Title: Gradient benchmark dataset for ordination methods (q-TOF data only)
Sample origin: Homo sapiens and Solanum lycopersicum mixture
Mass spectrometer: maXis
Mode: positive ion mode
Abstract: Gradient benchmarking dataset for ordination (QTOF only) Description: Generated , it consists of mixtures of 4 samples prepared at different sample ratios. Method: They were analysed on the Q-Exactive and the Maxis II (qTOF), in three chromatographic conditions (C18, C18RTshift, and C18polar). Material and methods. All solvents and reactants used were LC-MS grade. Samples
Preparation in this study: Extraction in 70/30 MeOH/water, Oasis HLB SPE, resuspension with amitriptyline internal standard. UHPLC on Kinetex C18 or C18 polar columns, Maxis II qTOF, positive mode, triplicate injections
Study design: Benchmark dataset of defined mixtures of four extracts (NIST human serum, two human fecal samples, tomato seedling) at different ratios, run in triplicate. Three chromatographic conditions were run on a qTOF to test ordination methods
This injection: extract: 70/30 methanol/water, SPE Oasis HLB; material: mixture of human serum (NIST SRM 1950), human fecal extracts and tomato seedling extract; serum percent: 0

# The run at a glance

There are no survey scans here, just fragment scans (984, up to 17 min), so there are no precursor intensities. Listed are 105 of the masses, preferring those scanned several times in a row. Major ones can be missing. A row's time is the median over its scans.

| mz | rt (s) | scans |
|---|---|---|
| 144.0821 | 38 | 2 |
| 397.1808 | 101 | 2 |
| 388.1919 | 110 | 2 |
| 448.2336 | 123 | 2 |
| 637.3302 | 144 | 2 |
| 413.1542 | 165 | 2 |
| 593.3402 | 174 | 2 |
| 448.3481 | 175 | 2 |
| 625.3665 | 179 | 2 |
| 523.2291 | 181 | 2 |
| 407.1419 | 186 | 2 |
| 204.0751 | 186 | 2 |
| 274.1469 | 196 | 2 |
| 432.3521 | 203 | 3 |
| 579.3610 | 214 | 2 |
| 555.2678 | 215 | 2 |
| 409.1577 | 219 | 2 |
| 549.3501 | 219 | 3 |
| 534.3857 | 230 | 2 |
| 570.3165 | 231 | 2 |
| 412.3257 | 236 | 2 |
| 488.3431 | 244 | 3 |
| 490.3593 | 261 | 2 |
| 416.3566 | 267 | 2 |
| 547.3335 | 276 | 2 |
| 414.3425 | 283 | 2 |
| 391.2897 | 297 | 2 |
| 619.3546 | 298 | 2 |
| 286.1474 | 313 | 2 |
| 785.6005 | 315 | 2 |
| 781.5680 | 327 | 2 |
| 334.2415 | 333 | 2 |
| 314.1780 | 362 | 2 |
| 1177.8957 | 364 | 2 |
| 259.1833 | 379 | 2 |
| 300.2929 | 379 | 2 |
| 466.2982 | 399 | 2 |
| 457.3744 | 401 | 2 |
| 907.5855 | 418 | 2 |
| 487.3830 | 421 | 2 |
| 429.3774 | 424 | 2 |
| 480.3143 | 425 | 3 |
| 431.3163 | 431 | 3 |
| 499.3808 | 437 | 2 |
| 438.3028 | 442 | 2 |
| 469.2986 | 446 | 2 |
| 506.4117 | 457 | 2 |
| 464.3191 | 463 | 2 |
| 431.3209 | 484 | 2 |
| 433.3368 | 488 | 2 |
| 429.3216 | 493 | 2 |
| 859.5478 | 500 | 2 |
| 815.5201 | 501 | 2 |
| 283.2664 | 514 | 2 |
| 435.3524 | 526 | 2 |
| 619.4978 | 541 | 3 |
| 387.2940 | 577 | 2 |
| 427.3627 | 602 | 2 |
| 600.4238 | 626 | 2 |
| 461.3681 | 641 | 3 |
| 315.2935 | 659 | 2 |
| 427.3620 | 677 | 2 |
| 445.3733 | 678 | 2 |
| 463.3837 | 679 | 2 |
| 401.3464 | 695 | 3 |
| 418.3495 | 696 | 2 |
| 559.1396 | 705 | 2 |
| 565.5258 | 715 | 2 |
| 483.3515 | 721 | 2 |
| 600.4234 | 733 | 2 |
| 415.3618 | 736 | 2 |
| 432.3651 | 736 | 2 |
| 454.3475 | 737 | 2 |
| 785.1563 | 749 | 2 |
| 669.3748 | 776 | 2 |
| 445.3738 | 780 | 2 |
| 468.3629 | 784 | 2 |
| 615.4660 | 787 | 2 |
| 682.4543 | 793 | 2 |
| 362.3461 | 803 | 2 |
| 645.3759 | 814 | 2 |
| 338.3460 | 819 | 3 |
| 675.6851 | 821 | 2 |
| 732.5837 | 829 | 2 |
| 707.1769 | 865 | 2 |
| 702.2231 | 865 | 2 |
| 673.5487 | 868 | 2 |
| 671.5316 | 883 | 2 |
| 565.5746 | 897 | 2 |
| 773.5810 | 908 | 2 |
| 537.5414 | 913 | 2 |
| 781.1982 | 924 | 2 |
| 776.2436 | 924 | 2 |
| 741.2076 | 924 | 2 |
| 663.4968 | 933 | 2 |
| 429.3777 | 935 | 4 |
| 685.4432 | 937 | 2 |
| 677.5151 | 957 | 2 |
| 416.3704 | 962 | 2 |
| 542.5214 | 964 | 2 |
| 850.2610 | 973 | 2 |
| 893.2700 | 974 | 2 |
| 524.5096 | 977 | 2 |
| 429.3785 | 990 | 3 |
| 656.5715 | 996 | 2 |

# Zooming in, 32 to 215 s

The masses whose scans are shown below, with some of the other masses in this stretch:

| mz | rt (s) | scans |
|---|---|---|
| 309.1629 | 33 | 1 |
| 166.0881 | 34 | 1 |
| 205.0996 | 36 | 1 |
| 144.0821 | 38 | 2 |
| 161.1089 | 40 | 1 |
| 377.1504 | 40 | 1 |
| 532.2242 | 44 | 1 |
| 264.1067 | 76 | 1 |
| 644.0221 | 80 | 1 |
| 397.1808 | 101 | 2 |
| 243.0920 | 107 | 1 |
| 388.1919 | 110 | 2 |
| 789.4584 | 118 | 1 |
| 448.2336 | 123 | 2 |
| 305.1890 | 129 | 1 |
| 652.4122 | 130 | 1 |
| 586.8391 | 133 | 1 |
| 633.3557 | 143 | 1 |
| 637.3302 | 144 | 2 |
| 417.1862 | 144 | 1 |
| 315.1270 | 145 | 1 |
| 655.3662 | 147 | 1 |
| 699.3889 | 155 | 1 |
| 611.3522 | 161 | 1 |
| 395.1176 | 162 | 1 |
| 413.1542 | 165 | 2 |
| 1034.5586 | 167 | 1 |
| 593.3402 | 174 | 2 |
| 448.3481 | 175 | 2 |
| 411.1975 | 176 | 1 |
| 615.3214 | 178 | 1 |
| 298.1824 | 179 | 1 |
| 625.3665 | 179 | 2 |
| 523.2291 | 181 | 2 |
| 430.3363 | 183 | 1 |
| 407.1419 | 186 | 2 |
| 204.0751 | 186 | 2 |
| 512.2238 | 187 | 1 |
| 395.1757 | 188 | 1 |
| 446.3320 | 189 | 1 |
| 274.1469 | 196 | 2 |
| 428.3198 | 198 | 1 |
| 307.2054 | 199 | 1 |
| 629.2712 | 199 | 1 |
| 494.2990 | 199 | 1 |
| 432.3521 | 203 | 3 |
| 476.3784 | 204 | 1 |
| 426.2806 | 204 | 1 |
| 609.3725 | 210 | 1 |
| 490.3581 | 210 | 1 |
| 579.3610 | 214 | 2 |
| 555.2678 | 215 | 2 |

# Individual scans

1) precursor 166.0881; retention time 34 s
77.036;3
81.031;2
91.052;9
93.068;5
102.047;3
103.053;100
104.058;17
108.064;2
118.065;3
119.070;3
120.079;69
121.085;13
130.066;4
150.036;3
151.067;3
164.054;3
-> [M+H]+ of C9H11NO2; best candidate, uncertain: Phenylalanine, NC(Cc1ccccc1)C(=O)O.
Candidates for C9H11NO2 [M+H]+, with the chance of each:
  Phenylalanine, NC(Cc1ccccc1)C(=O)O 0.67
  none of these 0.33
Assigned peaks:
  91.052 = C7H7+
  103.053 = C8H7+
  120.079 = C8H10N+

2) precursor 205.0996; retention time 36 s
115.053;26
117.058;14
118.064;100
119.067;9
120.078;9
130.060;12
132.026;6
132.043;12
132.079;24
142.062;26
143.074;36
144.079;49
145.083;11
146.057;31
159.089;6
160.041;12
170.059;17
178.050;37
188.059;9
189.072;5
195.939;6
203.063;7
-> [M+H]+ of C11H12N2O2; best candidate, uncertain: Tryptophan, NC(Cc1c[nH]c2ccccc12)C(=O)O. Class: Indoles and derivatives.
Candidates for C11H12N2O2 [M+H]+, with the chance of each:
  Tryptophan, NC(Cc1c[nH]c2ccccc12)C(=O)O 0.68
  none of these 0.32
Assigned peaks:
  115.053 = C9H7+
  118.064 = C8H8N+
  132.043 = C8H6NO+
  132.079 = C9H10N+
  144.079 = C10H10N+
  160.041 = C9H6NO2+
  170.059 = C11H8NO+

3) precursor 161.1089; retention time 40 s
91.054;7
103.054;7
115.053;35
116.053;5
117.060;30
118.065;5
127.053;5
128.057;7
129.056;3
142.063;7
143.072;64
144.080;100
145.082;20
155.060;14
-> Likely Tryptamine, NCCc1c[nH]c2ccccc12 (C10H12N2, [M+H]+). Class: Indoles and derivatives.
Candidates for C10H12N2 [M+H]+, with the chance of each:
  Tryptamine, NCCc1c[nH]c2ccccc12 0.81
  none of these 0.19
Assigned peaks:
  91.054 = C7H7+
  103.054 = C8H7+
  115.053 = C9H7+
  144.080 = C10H10N+

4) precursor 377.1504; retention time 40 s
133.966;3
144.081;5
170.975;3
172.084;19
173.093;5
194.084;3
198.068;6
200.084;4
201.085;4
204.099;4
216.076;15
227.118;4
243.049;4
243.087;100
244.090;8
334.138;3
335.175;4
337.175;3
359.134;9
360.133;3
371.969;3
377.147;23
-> [M+H]+ of C17H20N4O6; best candidate, uncertain: Riboflavin, Cc1cc2nc3c(=O)[nH]c(=O)nc-3n(CC(O)C(O)C(O)CO)c2cc1C. Class: Pteridines and derivatives.
Candidates for C17H20N4O6 [M+H]+, with the chance of each:
  Riboflavin, Cc1cc2nc3c(=O)[nH]c(=O)nc-3n(CC(O)C(O)C(O)CO)c2cc1C 0.68
  Cc1cc2nc(-c3nnco3)c(=O)n(CC(O)C(O)C(O)CO)c2cc1C 0.06
  Cc1cc2nc3[nH]c(=O)n(CC(O)C(O)C(O)CO)c(=O)c3nc2cc1C 0.05
  none of these 0.21
Assigned peaks:
  144.081 = C10H10N+
  173.093 = C7H13N2O3+
  204.099 = C7H14N3O4+
  216.076 = C11H10N3O2+
  359.134 = C17H19N4O5+
  377.147 = C17H21N4O6+ precursor

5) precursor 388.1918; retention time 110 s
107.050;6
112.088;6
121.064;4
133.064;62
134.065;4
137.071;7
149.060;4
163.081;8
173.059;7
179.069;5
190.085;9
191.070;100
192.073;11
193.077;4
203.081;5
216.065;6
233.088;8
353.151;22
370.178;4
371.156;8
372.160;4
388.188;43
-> Best ion formula, uncertain: C20H26N3O5+.
Assigned peaks:
  107.050 = C7H7O+
  121.064 = C8H9O+
  133.064 = C9H9O+
  137.071 = C7H9N2O+
  173.059 = C11H9O2+
  190.085 = C11H12NO2+
  191.070 = C11H11O3+
  203.081 = C11H11N2O2+
  216.065 = C12H10NO3+
  353.151 = C20H21N2O4+
  370.178 = C20H24N3O4+
  371.156 = C20H23N2O5+
  388.188 = C20H26N3O5+ precursor

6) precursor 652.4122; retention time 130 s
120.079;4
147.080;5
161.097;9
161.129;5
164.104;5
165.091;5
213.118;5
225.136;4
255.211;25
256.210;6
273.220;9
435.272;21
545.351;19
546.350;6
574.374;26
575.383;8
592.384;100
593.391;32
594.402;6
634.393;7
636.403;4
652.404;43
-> C35H58NO10+; most likely C35H57NO10 as [M+H]+. No structure assigned.
Candidates for C35H57NO10 [M+H]+, with the chance of each:
  CC(=O)OC1CC(CO)CNC12OC1CC3C4CCC5CC(OC6OC(CO)C(O)C(O)C6O)CCC5(C)C4CCC3(C)C1C2C (in silico) 0.21
  none of these 0.79
Assigned peaks:
  147.080 = C10H11O+
  161.097 = C11H13O+
  165.091 = C10H13O2+
  255.211 = C19H27+
  273.220 = C19H29O+
  435.272 = C25H39O6+
  545.351 = C32H49O7+
  574.374 = C33H52NO7+
  575.383 = C30H55O10+
  592.384 = C33H54NO8+
  594.402 = C33H56NO8+
  634.393 = C35H56NO9+
  652.404 = C35H58NO10+ precursor

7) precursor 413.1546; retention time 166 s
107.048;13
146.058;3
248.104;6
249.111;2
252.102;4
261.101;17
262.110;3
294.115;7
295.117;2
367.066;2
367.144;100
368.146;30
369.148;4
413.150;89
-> C25H21N2O4+; most likely C25H20N2O4 as [M+H]+. No structure assigned.
Assigned peaks:
  107.048 = C7H7O+
  261.101 = C17H13N2O+
  367.144 = C24H19N2O2+
  413.150 = C25H21N2O4+ precursor

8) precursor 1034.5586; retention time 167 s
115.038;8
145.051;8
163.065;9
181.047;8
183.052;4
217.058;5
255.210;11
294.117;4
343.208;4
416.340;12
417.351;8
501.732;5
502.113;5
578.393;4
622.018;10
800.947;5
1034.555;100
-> [M+H]+ of C50H83NO21; probably Tomatine, CC1CCC2(NC1)OC1CC3C4CCC5CC(OC6OC(CO)C(OC7OC(CO)C(O)C(OC8OCC(O)C(O)C8O)C7OC7OC(CO)C(O)C(O)C7O)C(O)C6O)CCC5(C)C4CCC3(C)C1C2C or a near isomer.
Candidates for C50H83NO21 [M+H]+, with the chance of each:
  Tomatine, CC1CCC2(NC1)OC1CC3C4CCC5CC(OC6OC(CO)C(OC7OC(CO)C(O)C(OC8OCC(O)C(O)C8O)C7OC7OC(CO)C(O)C(O)C7O)C(O)C6O)CCC5(C)C4CCC3(C)C1C2C 0.34
  CC1CCC2(NC1)OC1CC3C4CCC5CC(OC6OC(CO)C(OC7OC(CO)C(OC8OCC(O)C(O)C8O)C(O)C7OC7OC(CO)C(O)C(O)C7O)C(O)C6O)CCC5(C)C4CCC3(C)C1C2C 0.08
  CC1CCC2(NC1)OC1CC3C4CCC5CC(OC6OC(CO)C(OC7OC(CO)C(O)C(OC8OCC(O)C(O)C8O)C7O)C(O)C6OC6OC(CO)C(O)C(O)C6O)CCC5(C)C4CCC3(C)C1C2C 0.07
  CC1CCC2(NC1)OC1CC3C4CCC5CC(C6(OC7OC(CO)C(O)C(O)C7O)OC(CO)C(O)C(OC7OC(CO)C(O)C(O)C7O)C6OC6OCC(O)C(O)C6O)CCC5(C)C4CCC3(C)C1C2C 0.06
  CC1CCC2(NC1)OC1CC3C4CCC5CC(OC6OC(CO)C(OC7OC(CO)C(O)C(O)C7OC7OC(CO)C(O)C(O)C7O)C(OC7OCC(O)C(O)C7O)C6O)CCC5(C)C4CCC3(C)C1C2C 0.06
  none of these 0.39
Assigned peaks:
  115.038 = C5H7O3+
  145.051 = C6H9O4+
  255.210 = C19H27+
  294.117 = C11H20NO8+
  416.340 = C23H46NO5+
  417.351 = C31H45+
  578.393 = C29H56NO10+
  1034.555 = C50H84NO21+ precursor

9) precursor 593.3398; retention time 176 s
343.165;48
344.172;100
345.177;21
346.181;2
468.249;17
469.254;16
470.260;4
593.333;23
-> C33H45N4O6+; most likely C33H44N4O6 as [M+H]+. No structure assigned. Class: Tetrapyrroles and derivatives.
Candidates for C33H44N4O6 [M+H]+, with the chance of each:
  CCC1=C(C)C(Cc2[nH]c(C=C3N=C(CC4NC(=O)C(C)C4CC)C(C)=C3CCC(=O)O)c(CCC(=O)O)c2C)NC1=O (in silico) 0.16
  none of these 0.84
Assigned peaks:
  469.254 = C28H37O6+
  593.333 = C33H45N4O6+ precursor

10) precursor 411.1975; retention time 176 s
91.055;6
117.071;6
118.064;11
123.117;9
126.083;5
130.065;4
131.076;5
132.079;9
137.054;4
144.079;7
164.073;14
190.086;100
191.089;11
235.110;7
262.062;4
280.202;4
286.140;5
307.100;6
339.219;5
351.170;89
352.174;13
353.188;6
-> C23H27N2O5+; most likely C23H26N2O5 as [M+H]+. No structure assigned. Class: Carboxylic acids and derivatives.
Candidates for C23H26N2O5 [M+H]+, with the chance of each:
  COC(=O)C(CCc1ccccc1)NC1CCc2ccccc2N(CC(=O)O)C1=O (in silico) 0.19
  Quinaprilat, CC(NC(CCc1ccccc1)C(=O)O)C(=O)N1Cc2ccccc2CC1C(=O)O 0.08
  none of these 0.73
Assigned peaks:
  91.055 = C7H7+
  117.071 = C9H9+
  118.064 = C8H8N+
  123.117 = C9H15+
  130.065 = C9H8N+
  132.079 = C9H10N+
  137.054 = C3H9N2O4+
  190.086 = C11H12NO2+
  351.170 = C21H23N2O3+
  353.188 = C21H25N2O3+

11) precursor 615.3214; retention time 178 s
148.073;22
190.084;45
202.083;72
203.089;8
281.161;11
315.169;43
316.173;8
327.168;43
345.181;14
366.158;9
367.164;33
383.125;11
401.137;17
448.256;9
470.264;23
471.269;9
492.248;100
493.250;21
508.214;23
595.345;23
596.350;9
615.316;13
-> Elutes with scan 9, and together they fit one molecule, C33H44N4O6, as [M+H]+ there and [M+Na]+ here. That would make the ion C33H44N4NaO6+.
Candidates for C33H44N4O6 [M+Na]+, with the chance of each:
  Urobilinogen, CCC1=C(C)C(Cc2[nH]c(Cc3[nH]c(CC4NC(=O)C(C)=C4CC)c(C)c3CCC(=O)O)c(CCC(=O)O)c2C)NC1=O 0.48
  CCC1=C(C)C(Cc2[nH]c(Cc3[nH]c(CC4NC(=O)C(CC)=C4C)c(C)c3CCC(=O)O)c(CCC(=O)O)c2C)NC1=O 0.05
  none of these 0.47
Assigned peaks:
  366.158 = C22H21N3NaO+
  615.316 = C33H44N4NaO6+ precursor

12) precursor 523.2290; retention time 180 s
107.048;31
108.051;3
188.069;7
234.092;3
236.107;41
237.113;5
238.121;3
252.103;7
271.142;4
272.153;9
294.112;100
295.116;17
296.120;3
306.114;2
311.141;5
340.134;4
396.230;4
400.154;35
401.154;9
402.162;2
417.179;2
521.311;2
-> Best ion formula, uncertain: C32H31N2O5+.
Assigned peaks:
  107.048 = C7H7O+
  188.069 = C11H10NO2+
  236.107 = C16H14NO+
  237.113 = C13H17O4+
  252.103 = C16H14NO2+
  294.112 = C18H16NO3+
  340.134 = C23H18NO2+
  400.154 = C25H22NO4+

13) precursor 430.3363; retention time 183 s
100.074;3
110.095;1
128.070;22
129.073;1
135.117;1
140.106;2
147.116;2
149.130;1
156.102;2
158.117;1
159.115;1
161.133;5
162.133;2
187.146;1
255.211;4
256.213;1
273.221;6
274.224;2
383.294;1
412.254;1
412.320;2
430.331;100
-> C27H44NO3+; most likely C27H43NO3 as [M+H]+. No structure assigned. Class: Steroids and steroid derivatives.
Assigned peaks:
  100.074 = C5H10NO+
  128.070 = C6H10NO2+
  140.106 = C8H14NO+
  147.116 = C11H15+
  156.102 = C8H14NO2+
  158.117 = C8H16NO2+
  161.133 = C12H17+
  255.211 = C19H27+
  273.221 = C19H29O+
  412.320 = C27H42NO2+
  430.331 = C27H44NO3+ precursor

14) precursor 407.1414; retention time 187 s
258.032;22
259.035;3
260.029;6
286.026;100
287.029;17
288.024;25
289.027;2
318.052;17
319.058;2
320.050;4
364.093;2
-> Best structure, with high confidence: Amlodipine metabolite M9, CCOC(=O)c1c(COCCN)nc(C)c(C(=O)OC)c1-c1ccccc1Cl (C20H23ClN2O5, [M+H]+). Some main peaks are unassigned, so the spectrum may be mixed.

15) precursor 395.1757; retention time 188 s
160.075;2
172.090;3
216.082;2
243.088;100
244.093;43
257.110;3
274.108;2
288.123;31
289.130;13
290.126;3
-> Best ion formula, uncertain: C21H23N4O4+.
Assigned peaks:
  243.088 = C12H11N4O2+
  288.123 = C16H18NO4+
  289.130 = C14H17N4O3+

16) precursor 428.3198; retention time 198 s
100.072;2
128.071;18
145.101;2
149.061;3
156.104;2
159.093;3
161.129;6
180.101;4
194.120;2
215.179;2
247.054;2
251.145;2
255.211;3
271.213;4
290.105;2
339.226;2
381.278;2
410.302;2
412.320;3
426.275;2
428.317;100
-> Best ion formula, uncertain: C27H42NO3+. A better scan would help confirm this.
Assigned peaks:
  128.071 = C6H10NO2+
  145.101 = C11H13+
  149.061 = C9H9O2+
  180.101 = C10H14NO2+
  215.179 = C16H23+
  255.211 = C19H27+
  381.278 = C26H37O2+
  410.302 = C27H40NO2+
  428.317 = C27H42NO3+ precursor

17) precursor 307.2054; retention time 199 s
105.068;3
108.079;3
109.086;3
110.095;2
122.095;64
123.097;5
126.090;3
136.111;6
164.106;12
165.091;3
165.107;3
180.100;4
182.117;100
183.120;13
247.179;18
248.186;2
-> Best ion formula, uncertain: C17H27N2O3+.
Assigned peaks:
  122.095 = C8H12N+
  136.111 = C9H14N+
  164.106 = C10H14NO+
  182.117 = C10H16NO2+
  247.179 = C15H23N2O+

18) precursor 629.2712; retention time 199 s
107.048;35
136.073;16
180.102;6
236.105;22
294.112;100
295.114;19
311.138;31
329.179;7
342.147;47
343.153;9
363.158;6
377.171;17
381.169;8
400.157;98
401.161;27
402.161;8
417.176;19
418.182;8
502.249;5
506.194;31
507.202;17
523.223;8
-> Best ion formula, uncertain: C39H37N2O6+.
Assigned peaks:
  107.048 = C7H7O+
  180.102 = C10H14NO2+
  294.112 = C18H16NO3+
  311.138 = C18H19N2O3+
  342.147 = C23H20NO2+
  381.169 = C23H25O5+
  417.176 = C25H25N2O4+
  502.249 = C38H32N+
  506.194 = C32H28NO5+
  507.202 = C35H27N2O2+

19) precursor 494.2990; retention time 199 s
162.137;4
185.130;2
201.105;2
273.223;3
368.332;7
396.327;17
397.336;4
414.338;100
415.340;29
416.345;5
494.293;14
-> C27H44NO5S+; most likely C27H43NO5S as [M+H]+. No structure assigned.
Assigned peaks:
  368.332 = C26H42N+
  396.327 = C27H42NO+
  414.338 = C27H44NO2+
  494.293 = C27H44NO5S+ precursor

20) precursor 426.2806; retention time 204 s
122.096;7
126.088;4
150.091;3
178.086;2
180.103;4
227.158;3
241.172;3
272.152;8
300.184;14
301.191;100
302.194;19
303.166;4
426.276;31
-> Best ion formula, uncertain: C25H36N3O3+.
Assigned peaks:
  122.096 = C8H12N+
  180.103 = C10H14NO2+
  301.191 = C18H25N2O2+
  426.276 = C25H36N3O3+ precursor

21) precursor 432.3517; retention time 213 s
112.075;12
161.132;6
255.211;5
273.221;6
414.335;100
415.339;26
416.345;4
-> [M+H]+ of C27H45NO3; a weak lead is CC1CNC2C(C)C3C(CC4C5CCC6CC(O)CCC6(C)C5CCC43C)OC2(O)C1 or something close to it. Class: Steroids and steroid derivatives.
Candidates for C27H45NO3 [M+H]+, with the chance of each:
  CC1CNC2C(C)C3C(CC4C5CCC6CC(O)CCC6(C)C5CCC43C)OC2(O)C1 0.24
  CC1CNC2(CC1O)OC1CC3C4CCC5CC(O)CCC5(C)C4CCC3(C)C1C2C 0.06
  Peimine, CC1CCC2N(C1)CC1C3CC4C(CC(O)C5CC(O)CCC54C)C3CCC1C2(C)O 0.03
  none of these 0.67
Assigned peaks:
  112.075 = C6H10NO+
  161.132 = C12H17+
  255.211 = C19H27+
  273.221 = C19H29O+
  414.335 = C27H44NO2+

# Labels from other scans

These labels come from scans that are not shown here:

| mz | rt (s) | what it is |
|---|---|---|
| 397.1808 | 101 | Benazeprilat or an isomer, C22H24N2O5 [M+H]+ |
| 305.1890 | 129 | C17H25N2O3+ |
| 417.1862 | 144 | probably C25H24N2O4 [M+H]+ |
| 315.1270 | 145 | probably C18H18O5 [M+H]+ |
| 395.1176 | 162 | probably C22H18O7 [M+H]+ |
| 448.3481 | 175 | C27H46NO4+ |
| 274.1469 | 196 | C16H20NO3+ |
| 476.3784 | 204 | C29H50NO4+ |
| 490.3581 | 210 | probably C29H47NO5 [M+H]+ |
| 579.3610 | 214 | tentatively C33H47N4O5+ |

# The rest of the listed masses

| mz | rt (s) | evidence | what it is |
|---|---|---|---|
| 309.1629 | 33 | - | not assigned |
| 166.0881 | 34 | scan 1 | tentatively Phenylalanine, C9H11NO2 [M+H]+ |
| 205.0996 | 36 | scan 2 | tentatively Tryptophan, C11H12N2O2 [M+H]+ |
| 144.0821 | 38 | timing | probably [M+H-NH3]+ of the molecule that gives 161.1089 (likely Tryptamine) |
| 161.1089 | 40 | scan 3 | likely Tryptamine, C10H12N2 [M+H]+ |
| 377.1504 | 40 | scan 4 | tentatively Riboflavin, C17H20N4O6 [M+H]+ |
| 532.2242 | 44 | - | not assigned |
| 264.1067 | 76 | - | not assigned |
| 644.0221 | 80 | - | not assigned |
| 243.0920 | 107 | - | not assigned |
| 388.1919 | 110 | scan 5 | tentatively C20H26N3O5+ |
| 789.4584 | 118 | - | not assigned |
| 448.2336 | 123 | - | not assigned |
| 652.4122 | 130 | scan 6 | probably C35H57NO10 [M+H]+ |
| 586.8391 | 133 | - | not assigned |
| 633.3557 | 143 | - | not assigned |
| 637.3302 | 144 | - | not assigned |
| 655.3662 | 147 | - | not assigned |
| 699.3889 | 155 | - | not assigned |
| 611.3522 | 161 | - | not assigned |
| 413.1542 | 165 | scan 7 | probably C25H20N2O4 [M+H]+ |
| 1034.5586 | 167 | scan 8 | likely Tomatine or an isomer, C50H83NO21 [M+H]+ |
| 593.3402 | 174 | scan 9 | probably C33H44N4O6 [M+H]+ |
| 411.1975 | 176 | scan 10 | probably C23H26N2O5 [M+H]+ |
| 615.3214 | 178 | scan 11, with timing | probably [M+Na]+ of the molecule that gives 593.3402 (C33H44N4O6) |
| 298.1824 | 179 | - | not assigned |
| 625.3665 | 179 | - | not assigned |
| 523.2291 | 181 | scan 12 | tentatively C32H31N2O5+ |
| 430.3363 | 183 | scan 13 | probably C27H43NO3 [M+H]+ |
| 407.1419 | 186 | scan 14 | likely Amlodipine metabolite M9, C20H23ClN2O5 [M+H]+ (the spectrum may be mixed) |
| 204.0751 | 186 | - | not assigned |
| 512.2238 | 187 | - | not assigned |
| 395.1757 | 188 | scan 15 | tentatively C21H23N4O4+ |
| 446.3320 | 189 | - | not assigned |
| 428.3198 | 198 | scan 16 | tentatively C27H42NO3+ |
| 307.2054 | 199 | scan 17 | tentatively C17H27N2O3+ |
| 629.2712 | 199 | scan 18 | tentatively C39H37N2O6+ |
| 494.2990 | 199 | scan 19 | probably C27H43NO5S [M+H]+ |
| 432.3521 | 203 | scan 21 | tentatively CC1CNC2C(C)C3C(CC4C5CCC6CC(O)CCC6(C)C5CCC43C)OC2(O)C1 or an isomer, C27H45NO3 [M+H]+ |
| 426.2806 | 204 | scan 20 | tentatively C25H36N3O3+ |
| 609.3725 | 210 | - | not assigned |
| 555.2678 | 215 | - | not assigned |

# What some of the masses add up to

- At 40 s, 2 masses probably come from one molecule, likely Tryptamine (C10H12N2): 161.1089 [M+H]+ and 144.0821 [M+H-NH3]+.
- At 174 s, 2 masses probably come from one molecule, C33H44N4O6: 593.3402 [M+H]+ and 615.3214 [M+Na]+.